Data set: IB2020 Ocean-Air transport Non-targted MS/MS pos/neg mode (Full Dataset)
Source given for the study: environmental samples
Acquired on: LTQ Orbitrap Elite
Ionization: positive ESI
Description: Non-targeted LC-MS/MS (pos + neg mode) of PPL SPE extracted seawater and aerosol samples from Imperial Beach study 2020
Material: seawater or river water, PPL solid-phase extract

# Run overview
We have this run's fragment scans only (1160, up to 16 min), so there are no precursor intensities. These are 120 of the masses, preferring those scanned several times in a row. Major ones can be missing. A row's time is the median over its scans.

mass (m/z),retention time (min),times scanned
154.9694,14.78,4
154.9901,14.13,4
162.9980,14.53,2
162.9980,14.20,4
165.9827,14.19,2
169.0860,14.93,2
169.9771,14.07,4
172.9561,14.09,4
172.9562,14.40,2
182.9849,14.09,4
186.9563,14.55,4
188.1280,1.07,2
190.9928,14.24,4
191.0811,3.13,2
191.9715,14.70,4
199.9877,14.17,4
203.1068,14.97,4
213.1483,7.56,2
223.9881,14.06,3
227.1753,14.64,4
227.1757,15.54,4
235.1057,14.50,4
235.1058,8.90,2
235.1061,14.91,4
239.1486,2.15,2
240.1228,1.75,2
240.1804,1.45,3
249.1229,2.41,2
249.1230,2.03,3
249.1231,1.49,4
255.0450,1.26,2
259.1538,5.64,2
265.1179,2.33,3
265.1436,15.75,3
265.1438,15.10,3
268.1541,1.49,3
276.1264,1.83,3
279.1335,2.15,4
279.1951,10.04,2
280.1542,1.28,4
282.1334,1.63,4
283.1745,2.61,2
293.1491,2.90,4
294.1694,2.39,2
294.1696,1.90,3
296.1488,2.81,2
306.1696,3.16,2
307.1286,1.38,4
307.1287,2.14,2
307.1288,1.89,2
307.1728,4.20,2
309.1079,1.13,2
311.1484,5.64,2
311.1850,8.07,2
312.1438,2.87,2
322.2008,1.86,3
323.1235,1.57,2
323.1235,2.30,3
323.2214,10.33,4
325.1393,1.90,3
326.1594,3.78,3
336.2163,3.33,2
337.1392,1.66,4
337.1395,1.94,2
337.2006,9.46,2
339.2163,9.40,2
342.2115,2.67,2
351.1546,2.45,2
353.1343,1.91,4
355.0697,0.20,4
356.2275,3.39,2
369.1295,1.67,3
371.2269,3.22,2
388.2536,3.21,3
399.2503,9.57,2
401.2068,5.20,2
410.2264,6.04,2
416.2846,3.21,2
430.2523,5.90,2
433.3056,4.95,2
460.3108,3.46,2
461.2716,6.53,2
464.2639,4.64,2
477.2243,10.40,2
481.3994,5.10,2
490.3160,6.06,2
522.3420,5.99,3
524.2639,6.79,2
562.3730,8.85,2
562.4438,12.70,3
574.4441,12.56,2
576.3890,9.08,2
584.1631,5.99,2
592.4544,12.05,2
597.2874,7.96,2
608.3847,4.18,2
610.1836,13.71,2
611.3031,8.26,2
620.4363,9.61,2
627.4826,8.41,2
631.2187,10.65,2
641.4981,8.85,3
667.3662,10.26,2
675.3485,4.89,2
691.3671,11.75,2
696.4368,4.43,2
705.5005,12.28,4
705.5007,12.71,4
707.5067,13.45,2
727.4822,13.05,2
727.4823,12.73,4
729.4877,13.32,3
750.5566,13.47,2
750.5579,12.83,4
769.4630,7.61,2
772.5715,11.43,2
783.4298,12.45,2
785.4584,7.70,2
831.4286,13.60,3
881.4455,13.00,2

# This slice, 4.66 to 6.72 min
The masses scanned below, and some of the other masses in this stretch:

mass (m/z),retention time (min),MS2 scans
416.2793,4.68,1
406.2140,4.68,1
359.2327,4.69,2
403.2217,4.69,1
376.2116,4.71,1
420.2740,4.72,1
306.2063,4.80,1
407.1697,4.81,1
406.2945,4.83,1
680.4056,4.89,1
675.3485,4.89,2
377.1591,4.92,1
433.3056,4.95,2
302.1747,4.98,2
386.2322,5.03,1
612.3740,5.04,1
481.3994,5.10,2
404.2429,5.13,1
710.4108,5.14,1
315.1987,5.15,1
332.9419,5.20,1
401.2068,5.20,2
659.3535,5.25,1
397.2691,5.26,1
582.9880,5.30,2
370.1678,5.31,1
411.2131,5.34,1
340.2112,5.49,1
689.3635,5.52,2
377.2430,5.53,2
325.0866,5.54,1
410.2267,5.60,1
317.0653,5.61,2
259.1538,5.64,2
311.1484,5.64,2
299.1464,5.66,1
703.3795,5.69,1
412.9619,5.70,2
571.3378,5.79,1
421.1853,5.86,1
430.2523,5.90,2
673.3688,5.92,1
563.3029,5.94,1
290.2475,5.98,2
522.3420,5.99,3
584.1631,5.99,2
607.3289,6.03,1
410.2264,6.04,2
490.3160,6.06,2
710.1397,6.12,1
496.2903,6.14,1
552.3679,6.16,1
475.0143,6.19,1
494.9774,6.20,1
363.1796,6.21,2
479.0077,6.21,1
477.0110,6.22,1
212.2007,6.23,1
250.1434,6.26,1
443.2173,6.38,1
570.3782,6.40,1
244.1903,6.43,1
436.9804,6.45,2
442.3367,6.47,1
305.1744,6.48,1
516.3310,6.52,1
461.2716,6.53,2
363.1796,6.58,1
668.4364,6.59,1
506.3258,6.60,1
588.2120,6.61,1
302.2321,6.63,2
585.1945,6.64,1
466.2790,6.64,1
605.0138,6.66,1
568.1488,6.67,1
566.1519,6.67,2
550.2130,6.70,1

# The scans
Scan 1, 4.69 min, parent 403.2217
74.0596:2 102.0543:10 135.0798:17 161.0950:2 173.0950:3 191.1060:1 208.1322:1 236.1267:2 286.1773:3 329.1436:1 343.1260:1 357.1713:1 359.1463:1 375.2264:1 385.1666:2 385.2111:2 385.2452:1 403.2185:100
C22H31N2O5+; most likely C22H30N2O5 as [M+H]+. No structure assigned.
Chance of each structure for C22H30N2O5 [M+H]+: CC(C)(c1ccc(OCC(O)CN)cc1)c1ccc(OCC(O)CNC=O)cc1 (in silico), p=0.12 | not listed, p=0.88

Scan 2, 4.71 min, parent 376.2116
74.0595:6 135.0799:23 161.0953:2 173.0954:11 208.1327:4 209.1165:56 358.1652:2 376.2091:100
Fragment formulas: 209.1165 C12H17O3+, 135.0799 C9H11O+. C21H30NO5+; most likely C21H29NO5 as [M+H]+. No structure assigned. Class: Benzene and substituted derivatives.
Chance of each structure for C21H29NO5 [M+H]+: CC(C)(c1ccc(OCC(O)CN)cc1)c1ccc(OCC(O)CO)cc1, p=0.34 | not listed, p=0.66

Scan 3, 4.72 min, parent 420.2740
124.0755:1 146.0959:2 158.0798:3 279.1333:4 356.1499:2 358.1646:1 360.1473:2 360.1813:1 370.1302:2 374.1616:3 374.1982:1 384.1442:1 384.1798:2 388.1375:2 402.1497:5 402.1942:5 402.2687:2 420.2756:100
Fragments with one fitting formula: 146.0959 C10H12N+, 124.0755 C7H10NO+.

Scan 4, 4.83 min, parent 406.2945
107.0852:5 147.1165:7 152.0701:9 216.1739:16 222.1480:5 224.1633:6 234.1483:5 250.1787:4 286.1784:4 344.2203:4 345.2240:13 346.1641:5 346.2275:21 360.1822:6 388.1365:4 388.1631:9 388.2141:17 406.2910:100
Assigned ions: 234.1483 C14H20NO2+, 224.1633 C13H22NO2+, 216.1739 C15H22N+, 152.0701 C8H10NO2+, 147.1165 C11H15+, 107.0852 C8H11+. Ion formula probably C24H40NO4+.

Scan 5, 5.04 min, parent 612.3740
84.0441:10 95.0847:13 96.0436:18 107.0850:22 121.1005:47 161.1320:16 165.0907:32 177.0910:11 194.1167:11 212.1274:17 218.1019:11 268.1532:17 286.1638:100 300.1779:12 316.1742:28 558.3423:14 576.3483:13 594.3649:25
Assigned ions: 316.1742 C15H26NO6+, 286.1638 C14H24NO5+, 165.0907 C10H13O2+, 121.1005 C9H13+, 107.0850 C8H11+, 96.0436 C5H6NO+. Composition C32H54NO10+; not identified further.

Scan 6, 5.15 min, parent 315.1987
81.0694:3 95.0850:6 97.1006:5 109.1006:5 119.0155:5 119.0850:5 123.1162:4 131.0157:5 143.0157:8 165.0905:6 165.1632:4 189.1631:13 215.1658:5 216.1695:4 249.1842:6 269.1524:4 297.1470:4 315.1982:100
Peaks explained: 189.1631 C14H21+, 143.0157 C6H7O2S+. The ion is best explained as C17H31O3S+.

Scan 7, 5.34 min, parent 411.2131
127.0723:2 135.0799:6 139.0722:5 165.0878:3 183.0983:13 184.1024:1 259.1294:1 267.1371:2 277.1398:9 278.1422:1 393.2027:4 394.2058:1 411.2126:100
C21H27N6O3+; most likely C21H26N6O3 as [M+H]+. No structure assigned.
Chance of each structure for C21H26N6O3 [M+H]+: CC(C)(c1ccc(O)cc1)c1ccc(OCC(O)CNc2nc(N)nc(N)n2)cc1 (in silico), p=0.21 | not listed, p=0.79

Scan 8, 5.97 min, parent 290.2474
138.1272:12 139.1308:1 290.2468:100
Composition C19H32NO+; not identified further.

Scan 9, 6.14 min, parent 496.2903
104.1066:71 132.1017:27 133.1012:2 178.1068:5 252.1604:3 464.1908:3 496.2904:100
Fragments with one fitting formula: 132.1017 C6H14NO2+, 104.1066 C5H14NO+.

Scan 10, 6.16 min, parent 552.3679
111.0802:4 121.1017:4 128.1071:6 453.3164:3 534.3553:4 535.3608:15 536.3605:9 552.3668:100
Neutral losses: H2O to 534.3553. Fragments with one fitting formula: 111.0802 C7H11O+.

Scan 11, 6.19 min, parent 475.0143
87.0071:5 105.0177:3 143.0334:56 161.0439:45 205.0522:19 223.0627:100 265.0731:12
Reads as metal adduct ion.

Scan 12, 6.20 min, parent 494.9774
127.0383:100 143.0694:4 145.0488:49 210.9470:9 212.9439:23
Fragments with one fitting formula: 145.0488 C6H9O4+, 127.0383 C6H7O3+.

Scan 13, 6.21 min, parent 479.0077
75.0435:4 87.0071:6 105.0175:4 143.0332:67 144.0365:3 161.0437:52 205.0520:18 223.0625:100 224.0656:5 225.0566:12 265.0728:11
Fragments with one fitting formula: 161.0437 C6H9O5+, 143.0332 C6H7O4+, 87.0071 C3H3O3+.

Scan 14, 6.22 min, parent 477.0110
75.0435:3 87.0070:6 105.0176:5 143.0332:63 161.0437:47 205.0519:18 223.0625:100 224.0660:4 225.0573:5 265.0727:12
Fragments with one fitting formula: 161.0437 C6H9O5+, 143.0332 C6H7O4+, 87.0070 C3H3O3+.

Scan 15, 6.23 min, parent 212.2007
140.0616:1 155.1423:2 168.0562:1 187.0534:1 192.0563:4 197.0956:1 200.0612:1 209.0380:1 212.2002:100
Ion formula probably C13H26NO+. May be an in-source fragment.

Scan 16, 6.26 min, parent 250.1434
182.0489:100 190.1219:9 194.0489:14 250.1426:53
Composition C14H20NO3+; not identified further. A better scan would help confirm this.

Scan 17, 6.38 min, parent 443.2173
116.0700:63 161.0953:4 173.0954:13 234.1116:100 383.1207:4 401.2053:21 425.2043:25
Fragments: 234.1116 C13H16NO3+, 116.0700 C5H10NO2+. Composition C24H31N2O6+; not identified further.

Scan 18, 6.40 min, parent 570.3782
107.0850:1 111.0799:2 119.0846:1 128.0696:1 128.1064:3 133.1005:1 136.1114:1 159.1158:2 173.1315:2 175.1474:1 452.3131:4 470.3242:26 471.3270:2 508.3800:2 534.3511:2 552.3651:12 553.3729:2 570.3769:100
Composition C34H52NO6+; not identified further.

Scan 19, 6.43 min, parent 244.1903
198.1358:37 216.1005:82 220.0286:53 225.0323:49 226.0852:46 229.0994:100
Composition C13H26NO3+; not identified further. A better scan would help confirm this.

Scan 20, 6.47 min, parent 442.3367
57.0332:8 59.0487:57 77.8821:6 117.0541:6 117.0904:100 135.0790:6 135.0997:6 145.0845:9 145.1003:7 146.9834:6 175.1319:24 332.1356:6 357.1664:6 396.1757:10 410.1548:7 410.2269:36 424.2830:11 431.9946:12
Assigned ions: 175.1319 C9H19O3+, 145.1003 C11H13+, 145.0845 C7H13O3+, 117.0904 C6H13O2+, 59.0487 C3H7O+, 57.0332 C3H5O+. Likely PPG (7), CC(O)COC(C)COC(C)COC(C)COC(C)COC(C)COC(C)CO (C21H44O8, [M+NH4]+).
Chance of each structure for C21H44O8 [M+NH4]+: PPG (7), CC(O)COC(C)COC(C)COC(C)COC(C)COC(C)COC(C)CO, p=0.83 | not listed, p=0.17

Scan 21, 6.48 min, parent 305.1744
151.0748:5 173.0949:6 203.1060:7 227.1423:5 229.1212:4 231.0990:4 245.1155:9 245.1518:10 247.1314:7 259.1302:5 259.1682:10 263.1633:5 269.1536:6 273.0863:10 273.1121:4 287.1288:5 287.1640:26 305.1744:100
Composition C18H25O4+; not identified further.

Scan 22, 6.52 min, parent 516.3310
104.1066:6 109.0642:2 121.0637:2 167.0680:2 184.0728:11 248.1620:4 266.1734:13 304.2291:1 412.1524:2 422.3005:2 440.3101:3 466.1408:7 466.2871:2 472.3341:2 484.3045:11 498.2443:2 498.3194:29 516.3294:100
Neutral losses: H2O to 498.3194. Fragments with one fitting formula: 109.0642 C7H9O+, 104.1066 C5H14NO+.

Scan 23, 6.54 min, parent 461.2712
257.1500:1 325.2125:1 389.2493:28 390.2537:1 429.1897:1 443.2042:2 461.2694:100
C21H42NaO9+; most likely C21H42O9 as [M+Na]+. No structure assigned. A better scan would help confirm this.
Chance of each structure for C21H42O9 [M+Na]+: CCCCCCOCCOCCOCCOCCOCCOCCOCCC(=O)O, p=0.42 | CC(O)COC(C)COC(C)COC(C)COC(C)COC(C)COCCC(=O)O, p=0.06 | not listed, p=0.52

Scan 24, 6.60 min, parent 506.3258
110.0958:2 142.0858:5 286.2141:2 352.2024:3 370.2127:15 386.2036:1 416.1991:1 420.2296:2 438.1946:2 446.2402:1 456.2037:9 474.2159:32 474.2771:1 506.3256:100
Fragments with one fitting formula: 142.0858 C7H12NO2+, 110.0958 C7H12N+.

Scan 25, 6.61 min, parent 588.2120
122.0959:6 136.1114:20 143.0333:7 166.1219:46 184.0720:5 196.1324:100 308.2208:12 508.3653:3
Ranked ion formulas (unconfirmed): C22H38NO17+, score 0.89. If C22H38NO17+: peaks explained: 196.1324 C11H18NO2+, 166.1219 C10H16NO+, 136.1114 C9H14N+.

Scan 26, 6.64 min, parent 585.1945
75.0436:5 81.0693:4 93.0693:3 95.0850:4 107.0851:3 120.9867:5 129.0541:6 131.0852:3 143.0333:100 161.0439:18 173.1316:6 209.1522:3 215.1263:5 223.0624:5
Fragments with one fitting formula: 173.1316 C13H17+, 161.0439 C6H9O5+, 143.0333 C6H7O4+, 129.0541 C6H9O3+, 75.0436 C3H7O2+.

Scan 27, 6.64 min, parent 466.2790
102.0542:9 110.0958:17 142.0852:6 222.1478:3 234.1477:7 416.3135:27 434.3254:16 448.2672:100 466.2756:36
Ion formula probably C25H40NO7+.

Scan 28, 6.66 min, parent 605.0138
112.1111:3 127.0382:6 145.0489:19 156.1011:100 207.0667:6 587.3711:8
Ranked ion formulas (unconfirmed): C13H20N4NaO18P2+, score 0.08. Fragments with one fitting formula: 156.1011 C8H14NO2+, 145.0489 C6H9O4+, 127.0382 C6H7O3+.

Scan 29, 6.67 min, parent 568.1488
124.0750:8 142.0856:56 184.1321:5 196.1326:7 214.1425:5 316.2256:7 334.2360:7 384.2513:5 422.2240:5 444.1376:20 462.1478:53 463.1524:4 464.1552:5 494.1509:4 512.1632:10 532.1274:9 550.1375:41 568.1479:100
Fragments with one fitting formula: 142.0856 C7H12NO2+, 124.0750 C7H10NO+.

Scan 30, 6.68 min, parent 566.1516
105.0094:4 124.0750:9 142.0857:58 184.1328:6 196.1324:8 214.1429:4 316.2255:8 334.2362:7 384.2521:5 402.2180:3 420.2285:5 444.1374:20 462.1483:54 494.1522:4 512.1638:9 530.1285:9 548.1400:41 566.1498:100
Ranked ion formulas (unconfirmed): C28H34KNO5PS+, score 0.12. Neutral losses: H2O to 548.1400, 2 H2O to 530.1285. Fragments with one fitting formula: 142.0857 C7H12NO2+, 124.0750 C7H10NO+.

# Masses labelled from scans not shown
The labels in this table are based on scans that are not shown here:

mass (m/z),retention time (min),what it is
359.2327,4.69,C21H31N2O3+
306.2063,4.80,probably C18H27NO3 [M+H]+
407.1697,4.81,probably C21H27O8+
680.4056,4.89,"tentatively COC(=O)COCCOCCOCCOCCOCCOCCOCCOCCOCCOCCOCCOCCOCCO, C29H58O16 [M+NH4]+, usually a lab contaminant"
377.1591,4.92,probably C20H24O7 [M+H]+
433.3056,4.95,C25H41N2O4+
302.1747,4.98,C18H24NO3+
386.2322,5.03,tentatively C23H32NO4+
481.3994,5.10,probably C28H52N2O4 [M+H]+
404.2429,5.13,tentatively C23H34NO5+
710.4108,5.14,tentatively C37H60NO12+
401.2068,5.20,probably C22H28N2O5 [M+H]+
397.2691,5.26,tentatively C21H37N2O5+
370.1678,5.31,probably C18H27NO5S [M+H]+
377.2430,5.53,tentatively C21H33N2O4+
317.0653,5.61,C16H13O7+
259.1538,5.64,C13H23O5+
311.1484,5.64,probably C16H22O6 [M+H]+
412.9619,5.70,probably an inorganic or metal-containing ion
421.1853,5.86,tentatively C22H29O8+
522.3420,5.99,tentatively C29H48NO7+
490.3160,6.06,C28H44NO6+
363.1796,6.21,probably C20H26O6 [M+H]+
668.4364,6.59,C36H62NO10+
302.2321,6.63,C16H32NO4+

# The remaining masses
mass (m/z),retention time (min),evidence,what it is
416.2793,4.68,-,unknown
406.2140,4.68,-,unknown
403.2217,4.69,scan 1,probably C22H30N2O5 [M+H]+
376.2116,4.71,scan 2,probably C21H29NO5 [M+H]+
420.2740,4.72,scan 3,unknown
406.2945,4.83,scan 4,tentatively C24H40NO4+
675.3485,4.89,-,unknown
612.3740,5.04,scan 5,C32H54NO10+
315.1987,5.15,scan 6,C17H31O3S+
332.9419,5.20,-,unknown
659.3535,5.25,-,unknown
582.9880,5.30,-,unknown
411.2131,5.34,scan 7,probably C21H26N6O3 [M+H]+
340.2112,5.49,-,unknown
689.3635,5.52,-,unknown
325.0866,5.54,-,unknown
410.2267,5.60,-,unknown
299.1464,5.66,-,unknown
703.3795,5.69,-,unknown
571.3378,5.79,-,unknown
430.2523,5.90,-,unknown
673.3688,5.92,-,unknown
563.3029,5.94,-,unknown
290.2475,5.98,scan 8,C19H32NO+
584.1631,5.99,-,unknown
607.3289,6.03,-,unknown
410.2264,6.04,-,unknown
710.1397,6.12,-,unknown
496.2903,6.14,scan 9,unknown
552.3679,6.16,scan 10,unknown
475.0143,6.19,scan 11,probably a metal adduct ion
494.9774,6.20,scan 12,unknown
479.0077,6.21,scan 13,unknown
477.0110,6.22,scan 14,unknown
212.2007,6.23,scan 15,tentatively C13H26NO+
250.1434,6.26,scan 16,probably C14H20NO3+
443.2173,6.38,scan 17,C24H31N2O6+
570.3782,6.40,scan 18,C34H52NO6+
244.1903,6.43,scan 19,probably C13H26NO3+
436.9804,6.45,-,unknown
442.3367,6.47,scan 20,"likely PPG (7), C21H44O8 [M+NH4]+, usually a lab contaminant"
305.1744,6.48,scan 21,C18H25O4+
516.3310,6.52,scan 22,unknown
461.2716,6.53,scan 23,probably C21H42O9 [M+Na]+
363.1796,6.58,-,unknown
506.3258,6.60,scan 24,unknown
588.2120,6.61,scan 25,unknown
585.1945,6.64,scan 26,unknown
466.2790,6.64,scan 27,tentatively C25H40NO7+
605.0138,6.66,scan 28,unknown
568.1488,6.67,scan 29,unknown
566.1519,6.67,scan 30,unknown
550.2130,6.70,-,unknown